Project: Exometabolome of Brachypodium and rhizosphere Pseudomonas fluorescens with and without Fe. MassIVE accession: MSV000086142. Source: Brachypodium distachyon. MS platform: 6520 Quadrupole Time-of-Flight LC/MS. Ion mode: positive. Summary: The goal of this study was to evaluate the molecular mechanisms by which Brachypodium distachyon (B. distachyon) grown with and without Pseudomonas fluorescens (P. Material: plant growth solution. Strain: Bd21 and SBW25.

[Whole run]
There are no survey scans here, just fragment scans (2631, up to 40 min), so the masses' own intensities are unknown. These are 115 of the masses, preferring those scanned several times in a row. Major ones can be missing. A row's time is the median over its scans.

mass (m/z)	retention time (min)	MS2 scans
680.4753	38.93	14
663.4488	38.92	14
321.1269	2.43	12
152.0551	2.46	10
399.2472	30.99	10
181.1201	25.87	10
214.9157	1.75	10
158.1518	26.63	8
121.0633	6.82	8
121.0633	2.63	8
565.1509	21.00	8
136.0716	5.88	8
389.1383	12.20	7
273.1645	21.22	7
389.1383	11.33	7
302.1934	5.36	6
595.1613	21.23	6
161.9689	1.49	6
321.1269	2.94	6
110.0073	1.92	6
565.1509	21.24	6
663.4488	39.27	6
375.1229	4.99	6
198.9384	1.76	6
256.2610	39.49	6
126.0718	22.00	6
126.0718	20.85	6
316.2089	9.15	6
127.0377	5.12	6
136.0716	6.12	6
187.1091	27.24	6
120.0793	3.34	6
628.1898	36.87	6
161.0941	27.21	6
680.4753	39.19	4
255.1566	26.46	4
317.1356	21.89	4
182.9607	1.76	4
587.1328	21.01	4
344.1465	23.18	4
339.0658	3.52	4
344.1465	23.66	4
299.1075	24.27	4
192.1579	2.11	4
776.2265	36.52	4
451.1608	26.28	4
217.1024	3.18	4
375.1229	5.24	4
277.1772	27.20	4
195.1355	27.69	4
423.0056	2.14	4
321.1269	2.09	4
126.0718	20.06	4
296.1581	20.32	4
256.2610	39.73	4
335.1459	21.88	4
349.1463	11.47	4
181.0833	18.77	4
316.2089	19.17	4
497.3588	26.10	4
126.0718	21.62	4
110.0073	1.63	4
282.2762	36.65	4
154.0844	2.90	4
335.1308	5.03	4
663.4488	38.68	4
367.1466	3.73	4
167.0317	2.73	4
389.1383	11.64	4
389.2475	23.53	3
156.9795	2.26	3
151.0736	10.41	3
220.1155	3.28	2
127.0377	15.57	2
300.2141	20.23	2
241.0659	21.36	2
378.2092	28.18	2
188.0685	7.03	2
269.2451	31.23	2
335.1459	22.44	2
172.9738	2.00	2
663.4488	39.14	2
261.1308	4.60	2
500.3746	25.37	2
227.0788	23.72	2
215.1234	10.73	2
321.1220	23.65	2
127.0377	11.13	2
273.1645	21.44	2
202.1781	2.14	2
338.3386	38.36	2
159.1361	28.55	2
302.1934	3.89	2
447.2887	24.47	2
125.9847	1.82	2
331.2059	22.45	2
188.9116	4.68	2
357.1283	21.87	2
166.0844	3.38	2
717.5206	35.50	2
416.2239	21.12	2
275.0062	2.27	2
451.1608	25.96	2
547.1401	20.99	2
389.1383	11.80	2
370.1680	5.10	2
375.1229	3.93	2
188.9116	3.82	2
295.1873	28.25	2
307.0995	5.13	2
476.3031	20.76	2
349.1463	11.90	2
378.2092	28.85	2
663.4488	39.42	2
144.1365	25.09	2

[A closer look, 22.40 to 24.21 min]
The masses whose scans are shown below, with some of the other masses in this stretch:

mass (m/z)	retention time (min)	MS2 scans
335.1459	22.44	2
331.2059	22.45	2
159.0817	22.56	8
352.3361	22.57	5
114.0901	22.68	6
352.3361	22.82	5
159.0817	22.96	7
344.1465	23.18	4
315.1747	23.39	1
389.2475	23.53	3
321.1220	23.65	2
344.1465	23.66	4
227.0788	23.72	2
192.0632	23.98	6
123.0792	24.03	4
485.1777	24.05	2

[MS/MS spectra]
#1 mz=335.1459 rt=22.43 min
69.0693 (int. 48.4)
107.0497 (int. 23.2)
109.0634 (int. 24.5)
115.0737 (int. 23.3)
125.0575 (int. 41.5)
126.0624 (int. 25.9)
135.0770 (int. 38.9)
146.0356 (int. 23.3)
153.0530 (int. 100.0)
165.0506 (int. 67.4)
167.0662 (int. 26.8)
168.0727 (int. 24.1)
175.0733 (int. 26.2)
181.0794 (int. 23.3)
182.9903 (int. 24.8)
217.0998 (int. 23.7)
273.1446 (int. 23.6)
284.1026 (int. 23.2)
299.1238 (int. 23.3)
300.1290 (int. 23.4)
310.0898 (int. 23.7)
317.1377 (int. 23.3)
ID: Likely formula C18H22O6 ([M+H]+, ion C18H23O6+).
Peak formulas, by exact mass: 317.1377 C18H21O5+; 299.1238 C18H19O4+; 284.1026 C17H16O4+•; 273.1446 C17H21O3+; 217.0998 C17H13+; 175.0733 C11H11O2+; 153.0530 C8H9O3+; 146.0356 C9H6O2+•; 115.0737 C6H11O2+; 109.0634 C7H9O+; 69.0693 C5H9+
Ranked candidates for C18H22O6 [M+H]+: Combretastatin B-1, COc1ccc(CCc2cc(OC)c(OC)c(OC)c2)c(O)c1O (29%); COc1cc(CCc2cc(O)c(OC)c(O)c2)cc(OC)c1OC (3%); other (68%)

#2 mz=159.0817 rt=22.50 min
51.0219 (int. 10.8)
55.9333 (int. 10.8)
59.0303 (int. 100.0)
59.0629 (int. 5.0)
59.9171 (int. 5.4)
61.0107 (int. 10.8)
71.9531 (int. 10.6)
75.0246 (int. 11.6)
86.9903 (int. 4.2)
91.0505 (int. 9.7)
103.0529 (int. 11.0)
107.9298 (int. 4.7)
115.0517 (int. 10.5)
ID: No confident match or formula.

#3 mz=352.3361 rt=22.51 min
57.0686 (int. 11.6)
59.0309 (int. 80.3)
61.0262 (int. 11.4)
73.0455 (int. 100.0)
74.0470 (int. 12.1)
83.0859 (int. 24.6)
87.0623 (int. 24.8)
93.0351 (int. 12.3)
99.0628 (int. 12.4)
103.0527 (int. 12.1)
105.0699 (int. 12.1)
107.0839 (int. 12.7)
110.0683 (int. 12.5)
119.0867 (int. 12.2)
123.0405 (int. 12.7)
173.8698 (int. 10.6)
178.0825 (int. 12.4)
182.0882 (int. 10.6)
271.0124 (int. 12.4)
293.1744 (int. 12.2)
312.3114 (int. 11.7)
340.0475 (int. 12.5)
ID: Low-mass fragments fit 107.0839 C8H11+, 105.0699 C8H9+, 103.0527 C8H7+, 57.0686 C4H9+.

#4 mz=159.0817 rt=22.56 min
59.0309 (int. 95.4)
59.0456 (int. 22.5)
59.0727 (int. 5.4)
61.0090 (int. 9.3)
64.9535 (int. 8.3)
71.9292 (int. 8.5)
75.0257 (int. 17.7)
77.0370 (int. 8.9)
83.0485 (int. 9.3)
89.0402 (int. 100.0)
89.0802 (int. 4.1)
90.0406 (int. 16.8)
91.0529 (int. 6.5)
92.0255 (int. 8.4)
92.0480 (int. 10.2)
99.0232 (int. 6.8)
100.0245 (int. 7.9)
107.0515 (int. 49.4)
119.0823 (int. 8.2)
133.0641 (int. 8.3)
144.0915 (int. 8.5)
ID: Not annotated.

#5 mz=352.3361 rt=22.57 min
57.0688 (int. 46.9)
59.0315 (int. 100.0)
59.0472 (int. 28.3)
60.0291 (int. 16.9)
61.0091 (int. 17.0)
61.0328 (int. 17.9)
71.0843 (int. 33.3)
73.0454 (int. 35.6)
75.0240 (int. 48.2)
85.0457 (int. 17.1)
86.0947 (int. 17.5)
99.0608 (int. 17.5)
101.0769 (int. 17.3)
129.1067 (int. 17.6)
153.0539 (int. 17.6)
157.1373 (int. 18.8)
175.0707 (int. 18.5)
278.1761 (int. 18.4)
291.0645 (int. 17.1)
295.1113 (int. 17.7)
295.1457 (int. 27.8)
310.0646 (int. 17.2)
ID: Low-mass fragments fit 86.0947 C5H12N+, 71.0843 C5H11+, 57.0688 C4H9+. Often a marker: 86.0947 (leucine or isoleucine immonium); isomers are possible.

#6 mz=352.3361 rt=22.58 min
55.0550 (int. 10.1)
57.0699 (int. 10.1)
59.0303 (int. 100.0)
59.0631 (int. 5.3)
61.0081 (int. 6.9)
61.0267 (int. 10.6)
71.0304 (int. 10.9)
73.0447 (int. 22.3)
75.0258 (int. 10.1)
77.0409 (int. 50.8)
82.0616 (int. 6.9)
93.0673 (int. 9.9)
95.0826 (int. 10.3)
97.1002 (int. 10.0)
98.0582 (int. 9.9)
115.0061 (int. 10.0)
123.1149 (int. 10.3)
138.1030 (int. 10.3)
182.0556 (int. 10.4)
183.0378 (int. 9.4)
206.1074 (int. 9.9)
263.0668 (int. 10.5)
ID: Low-mass fragments fit 97.1002 C7H13+, 57.0699 C4H9+.

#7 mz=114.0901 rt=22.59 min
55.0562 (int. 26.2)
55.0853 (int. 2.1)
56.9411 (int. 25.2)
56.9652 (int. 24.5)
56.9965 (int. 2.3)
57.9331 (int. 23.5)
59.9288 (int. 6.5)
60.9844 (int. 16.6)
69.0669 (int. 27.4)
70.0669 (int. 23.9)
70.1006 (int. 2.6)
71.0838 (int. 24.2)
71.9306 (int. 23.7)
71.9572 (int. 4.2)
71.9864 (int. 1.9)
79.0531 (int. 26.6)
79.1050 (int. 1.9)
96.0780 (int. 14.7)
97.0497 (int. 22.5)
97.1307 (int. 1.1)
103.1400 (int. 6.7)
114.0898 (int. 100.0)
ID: Tentative composition C6H12NO+. Some main peaks are unassigned, so the spectrum may be mixed.

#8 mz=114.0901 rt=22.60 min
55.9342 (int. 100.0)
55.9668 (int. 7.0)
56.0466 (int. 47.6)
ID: Tentative composition C6H12NO+. Some main peaks are unassigned, so the spectrum may be mixed.

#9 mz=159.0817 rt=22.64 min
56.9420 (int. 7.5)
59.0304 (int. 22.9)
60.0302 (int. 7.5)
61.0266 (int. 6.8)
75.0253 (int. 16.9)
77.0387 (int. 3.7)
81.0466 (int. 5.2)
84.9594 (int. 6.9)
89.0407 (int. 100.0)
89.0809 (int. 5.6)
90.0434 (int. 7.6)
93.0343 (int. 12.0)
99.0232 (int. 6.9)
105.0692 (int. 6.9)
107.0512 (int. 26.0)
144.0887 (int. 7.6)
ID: Low-mass fragments fit 105.0692 C8H9+. Ranked ion formulas (unconfirmed): C8H15OS+ 0.32.

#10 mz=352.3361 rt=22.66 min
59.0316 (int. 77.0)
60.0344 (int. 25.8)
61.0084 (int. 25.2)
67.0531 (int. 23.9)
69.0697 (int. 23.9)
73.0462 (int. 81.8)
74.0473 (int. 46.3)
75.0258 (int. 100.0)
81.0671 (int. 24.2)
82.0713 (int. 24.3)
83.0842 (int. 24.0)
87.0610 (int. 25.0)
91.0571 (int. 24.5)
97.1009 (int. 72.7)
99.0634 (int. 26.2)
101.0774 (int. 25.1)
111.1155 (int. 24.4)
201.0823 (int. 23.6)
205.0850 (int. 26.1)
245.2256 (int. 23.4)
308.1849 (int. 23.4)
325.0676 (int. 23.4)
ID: Low-mass fragments fit 111.1155 C8H15+, 97.1009 C7H13+, 83.0842 C6H11+, 69.0697 C5H9+, 67.0531 C5H7+.

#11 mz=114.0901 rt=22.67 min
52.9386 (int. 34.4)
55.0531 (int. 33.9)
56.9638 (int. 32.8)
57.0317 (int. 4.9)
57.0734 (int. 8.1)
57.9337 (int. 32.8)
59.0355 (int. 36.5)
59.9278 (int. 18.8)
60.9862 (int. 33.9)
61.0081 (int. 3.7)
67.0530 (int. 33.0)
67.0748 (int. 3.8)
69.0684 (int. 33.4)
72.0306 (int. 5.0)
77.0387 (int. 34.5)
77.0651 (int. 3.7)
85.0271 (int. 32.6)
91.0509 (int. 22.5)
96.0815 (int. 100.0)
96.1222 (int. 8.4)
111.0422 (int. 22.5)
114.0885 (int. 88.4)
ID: Mass differences fit CH3NO to 69.0684. Low-mass fragments fit 69.0684 C5H9+, 67.0530 C5H7+, 55.0531 C4H7+.

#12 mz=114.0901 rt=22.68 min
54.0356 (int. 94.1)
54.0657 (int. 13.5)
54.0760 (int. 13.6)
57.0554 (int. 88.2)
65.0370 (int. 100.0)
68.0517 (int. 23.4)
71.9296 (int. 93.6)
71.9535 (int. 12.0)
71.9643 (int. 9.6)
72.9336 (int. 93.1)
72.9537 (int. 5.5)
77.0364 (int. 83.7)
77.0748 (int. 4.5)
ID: Tentative composition C6H12NO+. Some main peaks are unassigned, so the spectrum may be mixed.

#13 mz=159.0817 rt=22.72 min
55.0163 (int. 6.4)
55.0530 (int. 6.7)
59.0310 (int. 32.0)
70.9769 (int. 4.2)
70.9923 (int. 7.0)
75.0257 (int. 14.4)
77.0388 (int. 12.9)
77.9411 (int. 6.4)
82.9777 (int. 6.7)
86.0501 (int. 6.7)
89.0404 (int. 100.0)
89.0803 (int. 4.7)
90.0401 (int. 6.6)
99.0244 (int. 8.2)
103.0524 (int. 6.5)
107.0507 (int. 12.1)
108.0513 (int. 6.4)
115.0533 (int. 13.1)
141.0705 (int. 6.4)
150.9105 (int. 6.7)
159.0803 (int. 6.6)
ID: Low-mass fragments fit 77.0388 C6H5+, 55.0530 C4H7+.

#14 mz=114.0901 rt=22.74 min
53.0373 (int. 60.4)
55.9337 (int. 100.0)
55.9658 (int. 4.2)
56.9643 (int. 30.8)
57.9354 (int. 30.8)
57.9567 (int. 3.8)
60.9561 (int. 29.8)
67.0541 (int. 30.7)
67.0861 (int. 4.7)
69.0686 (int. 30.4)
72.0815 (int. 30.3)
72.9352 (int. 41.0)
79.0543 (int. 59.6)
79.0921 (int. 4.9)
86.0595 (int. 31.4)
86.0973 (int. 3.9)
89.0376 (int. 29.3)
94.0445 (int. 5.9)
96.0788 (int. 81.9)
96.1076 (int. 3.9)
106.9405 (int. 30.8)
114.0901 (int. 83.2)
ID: Likely formula C6H11NO ([M+H]+, ion C6H12NO+).

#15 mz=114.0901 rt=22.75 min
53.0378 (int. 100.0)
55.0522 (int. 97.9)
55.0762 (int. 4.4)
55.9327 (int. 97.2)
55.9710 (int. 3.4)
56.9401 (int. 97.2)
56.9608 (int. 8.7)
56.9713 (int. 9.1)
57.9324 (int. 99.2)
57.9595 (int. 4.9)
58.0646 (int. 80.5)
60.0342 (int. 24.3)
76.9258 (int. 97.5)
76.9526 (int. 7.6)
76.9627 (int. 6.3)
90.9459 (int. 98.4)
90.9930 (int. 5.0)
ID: Likely formula C6H11NO ([M+H]+, ion C6H12NO+). Some main peaks are unassigned, so the spectrum may be mixed.

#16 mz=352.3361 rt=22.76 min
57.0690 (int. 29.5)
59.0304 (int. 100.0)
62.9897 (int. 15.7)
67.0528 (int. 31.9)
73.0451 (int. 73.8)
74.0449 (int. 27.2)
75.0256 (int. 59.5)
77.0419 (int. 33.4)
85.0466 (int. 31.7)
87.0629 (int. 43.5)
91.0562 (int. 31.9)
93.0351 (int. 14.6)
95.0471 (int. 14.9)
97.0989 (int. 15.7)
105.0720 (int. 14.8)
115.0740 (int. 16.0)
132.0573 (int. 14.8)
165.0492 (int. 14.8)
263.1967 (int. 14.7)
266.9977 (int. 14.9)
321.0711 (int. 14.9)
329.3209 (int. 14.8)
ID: Low-mass fragments fit 57.0690 C4H9+.

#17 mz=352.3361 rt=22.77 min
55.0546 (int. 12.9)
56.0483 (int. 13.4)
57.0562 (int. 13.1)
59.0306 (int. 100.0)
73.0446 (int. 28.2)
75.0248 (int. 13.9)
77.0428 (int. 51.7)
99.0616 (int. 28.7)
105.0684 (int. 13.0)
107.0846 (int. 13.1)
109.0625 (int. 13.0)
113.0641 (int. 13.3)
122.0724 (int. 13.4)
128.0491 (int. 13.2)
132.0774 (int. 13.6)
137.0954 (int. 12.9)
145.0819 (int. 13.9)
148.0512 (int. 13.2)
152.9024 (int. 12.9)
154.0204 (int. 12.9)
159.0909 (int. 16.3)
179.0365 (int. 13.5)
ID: Low-mass fragments fit 137.0954 C9H13O+, 128.0491 C9H6N+, 107.0846 C8H11+, 105.0684 C8H9+, 56.0483 C3H6N+, 55.0546 C4H7+.

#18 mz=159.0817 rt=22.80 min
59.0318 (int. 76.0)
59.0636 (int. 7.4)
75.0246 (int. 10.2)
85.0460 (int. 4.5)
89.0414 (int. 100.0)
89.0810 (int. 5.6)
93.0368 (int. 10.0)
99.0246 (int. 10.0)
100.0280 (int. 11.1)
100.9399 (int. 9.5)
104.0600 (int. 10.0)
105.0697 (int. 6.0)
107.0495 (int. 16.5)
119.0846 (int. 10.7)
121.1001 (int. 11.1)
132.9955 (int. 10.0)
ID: Low-mass fragments fit 105.0697 C8H9+.

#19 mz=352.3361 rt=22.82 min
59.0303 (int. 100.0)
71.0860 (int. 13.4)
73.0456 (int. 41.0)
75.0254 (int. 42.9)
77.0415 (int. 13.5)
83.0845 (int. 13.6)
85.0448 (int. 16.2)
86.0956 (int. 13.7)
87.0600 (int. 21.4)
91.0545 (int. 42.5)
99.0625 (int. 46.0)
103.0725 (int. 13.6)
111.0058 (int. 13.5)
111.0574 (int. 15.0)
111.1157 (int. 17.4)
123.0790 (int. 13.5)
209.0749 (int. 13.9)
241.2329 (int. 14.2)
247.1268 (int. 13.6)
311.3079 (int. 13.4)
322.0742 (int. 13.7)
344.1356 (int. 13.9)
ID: Low-mass fragments fit 111.1157 C8H15+, 91.0545 C7H7+, 86.0956 C5H12N+, 83.0845 C6H11+, 71.0860 C5H11+. Often a marker: 91.0545 (benzyl or tropylium); isomers are possible.

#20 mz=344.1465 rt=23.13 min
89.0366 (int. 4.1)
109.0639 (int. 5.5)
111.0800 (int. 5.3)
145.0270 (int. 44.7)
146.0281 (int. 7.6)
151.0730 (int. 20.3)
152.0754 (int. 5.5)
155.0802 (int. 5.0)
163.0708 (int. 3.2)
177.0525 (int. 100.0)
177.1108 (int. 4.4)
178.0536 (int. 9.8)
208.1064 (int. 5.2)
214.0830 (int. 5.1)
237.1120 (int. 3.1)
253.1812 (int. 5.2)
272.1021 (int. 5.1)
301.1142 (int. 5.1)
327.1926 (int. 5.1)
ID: The ion is C19H22NO5+.
Peak formulas, by exact mass: 214.0830 C13H12NO2+; 177.0525 C10H9O3+; 151.0730 C9H11O2+; 145.0270 C9H5O2+; 111.0800 C7H11O+; 109.0639 C7H9O+

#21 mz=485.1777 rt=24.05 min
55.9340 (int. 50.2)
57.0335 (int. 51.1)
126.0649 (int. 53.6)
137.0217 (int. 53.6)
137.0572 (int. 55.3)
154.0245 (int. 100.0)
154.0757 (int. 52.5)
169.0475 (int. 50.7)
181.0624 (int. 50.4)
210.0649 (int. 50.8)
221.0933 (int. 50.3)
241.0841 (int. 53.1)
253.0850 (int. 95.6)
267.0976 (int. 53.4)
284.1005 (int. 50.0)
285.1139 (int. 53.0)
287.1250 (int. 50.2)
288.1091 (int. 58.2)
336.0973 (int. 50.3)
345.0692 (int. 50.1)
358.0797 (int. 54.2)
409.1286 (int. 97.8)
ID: Tentative composition C26H29O9+.

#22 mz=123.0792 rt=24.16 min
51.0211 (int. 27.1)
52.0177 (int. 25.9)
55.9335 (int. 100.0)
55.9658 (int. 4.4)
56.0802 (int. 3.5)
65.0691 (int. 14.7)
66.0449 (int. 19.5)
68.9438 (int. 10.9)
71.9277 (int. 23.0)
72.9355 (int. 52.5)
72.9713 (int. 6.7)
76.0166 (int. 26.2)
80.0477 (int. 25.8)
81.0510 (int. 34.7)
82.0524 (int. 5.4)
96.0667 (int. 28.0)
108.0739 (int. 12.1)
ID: Tentative composition C8H11O+. A better scan would help confirm this. Some main peaks are unassigned, so the spectrum may be mixed.

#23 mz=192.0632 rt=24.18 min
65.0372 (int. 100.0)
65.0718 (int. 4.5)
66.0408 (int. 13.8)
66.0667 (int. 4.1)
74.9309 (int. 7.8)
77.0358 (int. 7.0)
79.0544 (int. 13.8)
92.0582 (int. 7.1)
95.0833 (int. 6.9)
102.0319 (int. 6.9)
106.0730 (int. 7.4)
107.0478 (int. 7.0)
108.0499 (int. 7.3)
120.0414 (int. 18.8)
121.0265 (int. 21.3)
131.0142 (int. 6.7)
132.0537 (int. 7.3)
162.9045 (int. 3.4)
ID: Tentative composition C10H10NO3+. A better scan would help confirm this.
Peak formulas, by exact mass: 121.0265 C7H5O2+; 107.0478 C7H7O+; 79.0544 C6H7+; 65.0372 C5H5+

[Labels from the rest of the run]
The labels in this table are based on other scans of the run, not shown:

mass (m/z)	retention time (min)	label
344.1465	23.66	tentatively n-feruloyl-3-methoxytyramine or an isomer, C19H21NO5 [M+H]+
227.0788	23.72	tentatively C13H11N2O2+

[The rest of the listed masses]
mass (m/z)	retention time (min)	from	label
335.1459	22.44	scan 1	probably C18H22O6 [M+H]+
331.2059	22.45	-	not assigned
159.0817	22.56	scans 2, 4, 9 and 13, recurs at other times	not assigned (perhaps background, or a peak's tail)
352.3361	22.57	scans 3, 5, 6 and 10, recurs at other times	not assigned (perhaps background, or a peak's tail)
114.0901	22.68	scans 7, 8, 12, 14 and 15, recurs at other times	probably C6H11NO [M+H]+ (perhaps background, or a peak's tail)
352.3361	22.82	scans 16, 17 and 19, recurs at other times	not assigned (perhaps background, or a peak's tail)
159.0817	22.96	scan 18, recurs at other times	not assigned (perhaps background, or a peak's tail)
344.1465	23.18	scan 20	C19H22NO5+
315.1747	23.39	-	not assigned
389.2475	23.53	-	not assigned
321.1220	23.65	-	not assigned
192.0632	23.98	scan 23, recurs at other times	tentatively C10H10NO3+ (perhaps background, or a peak's tail)
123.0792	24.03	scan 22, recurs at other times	tentatively C8H11O+ (the spectrum may be mixed) (perhaps background, or a peak's tail)
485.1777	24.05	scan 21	tentatively C26H29O9+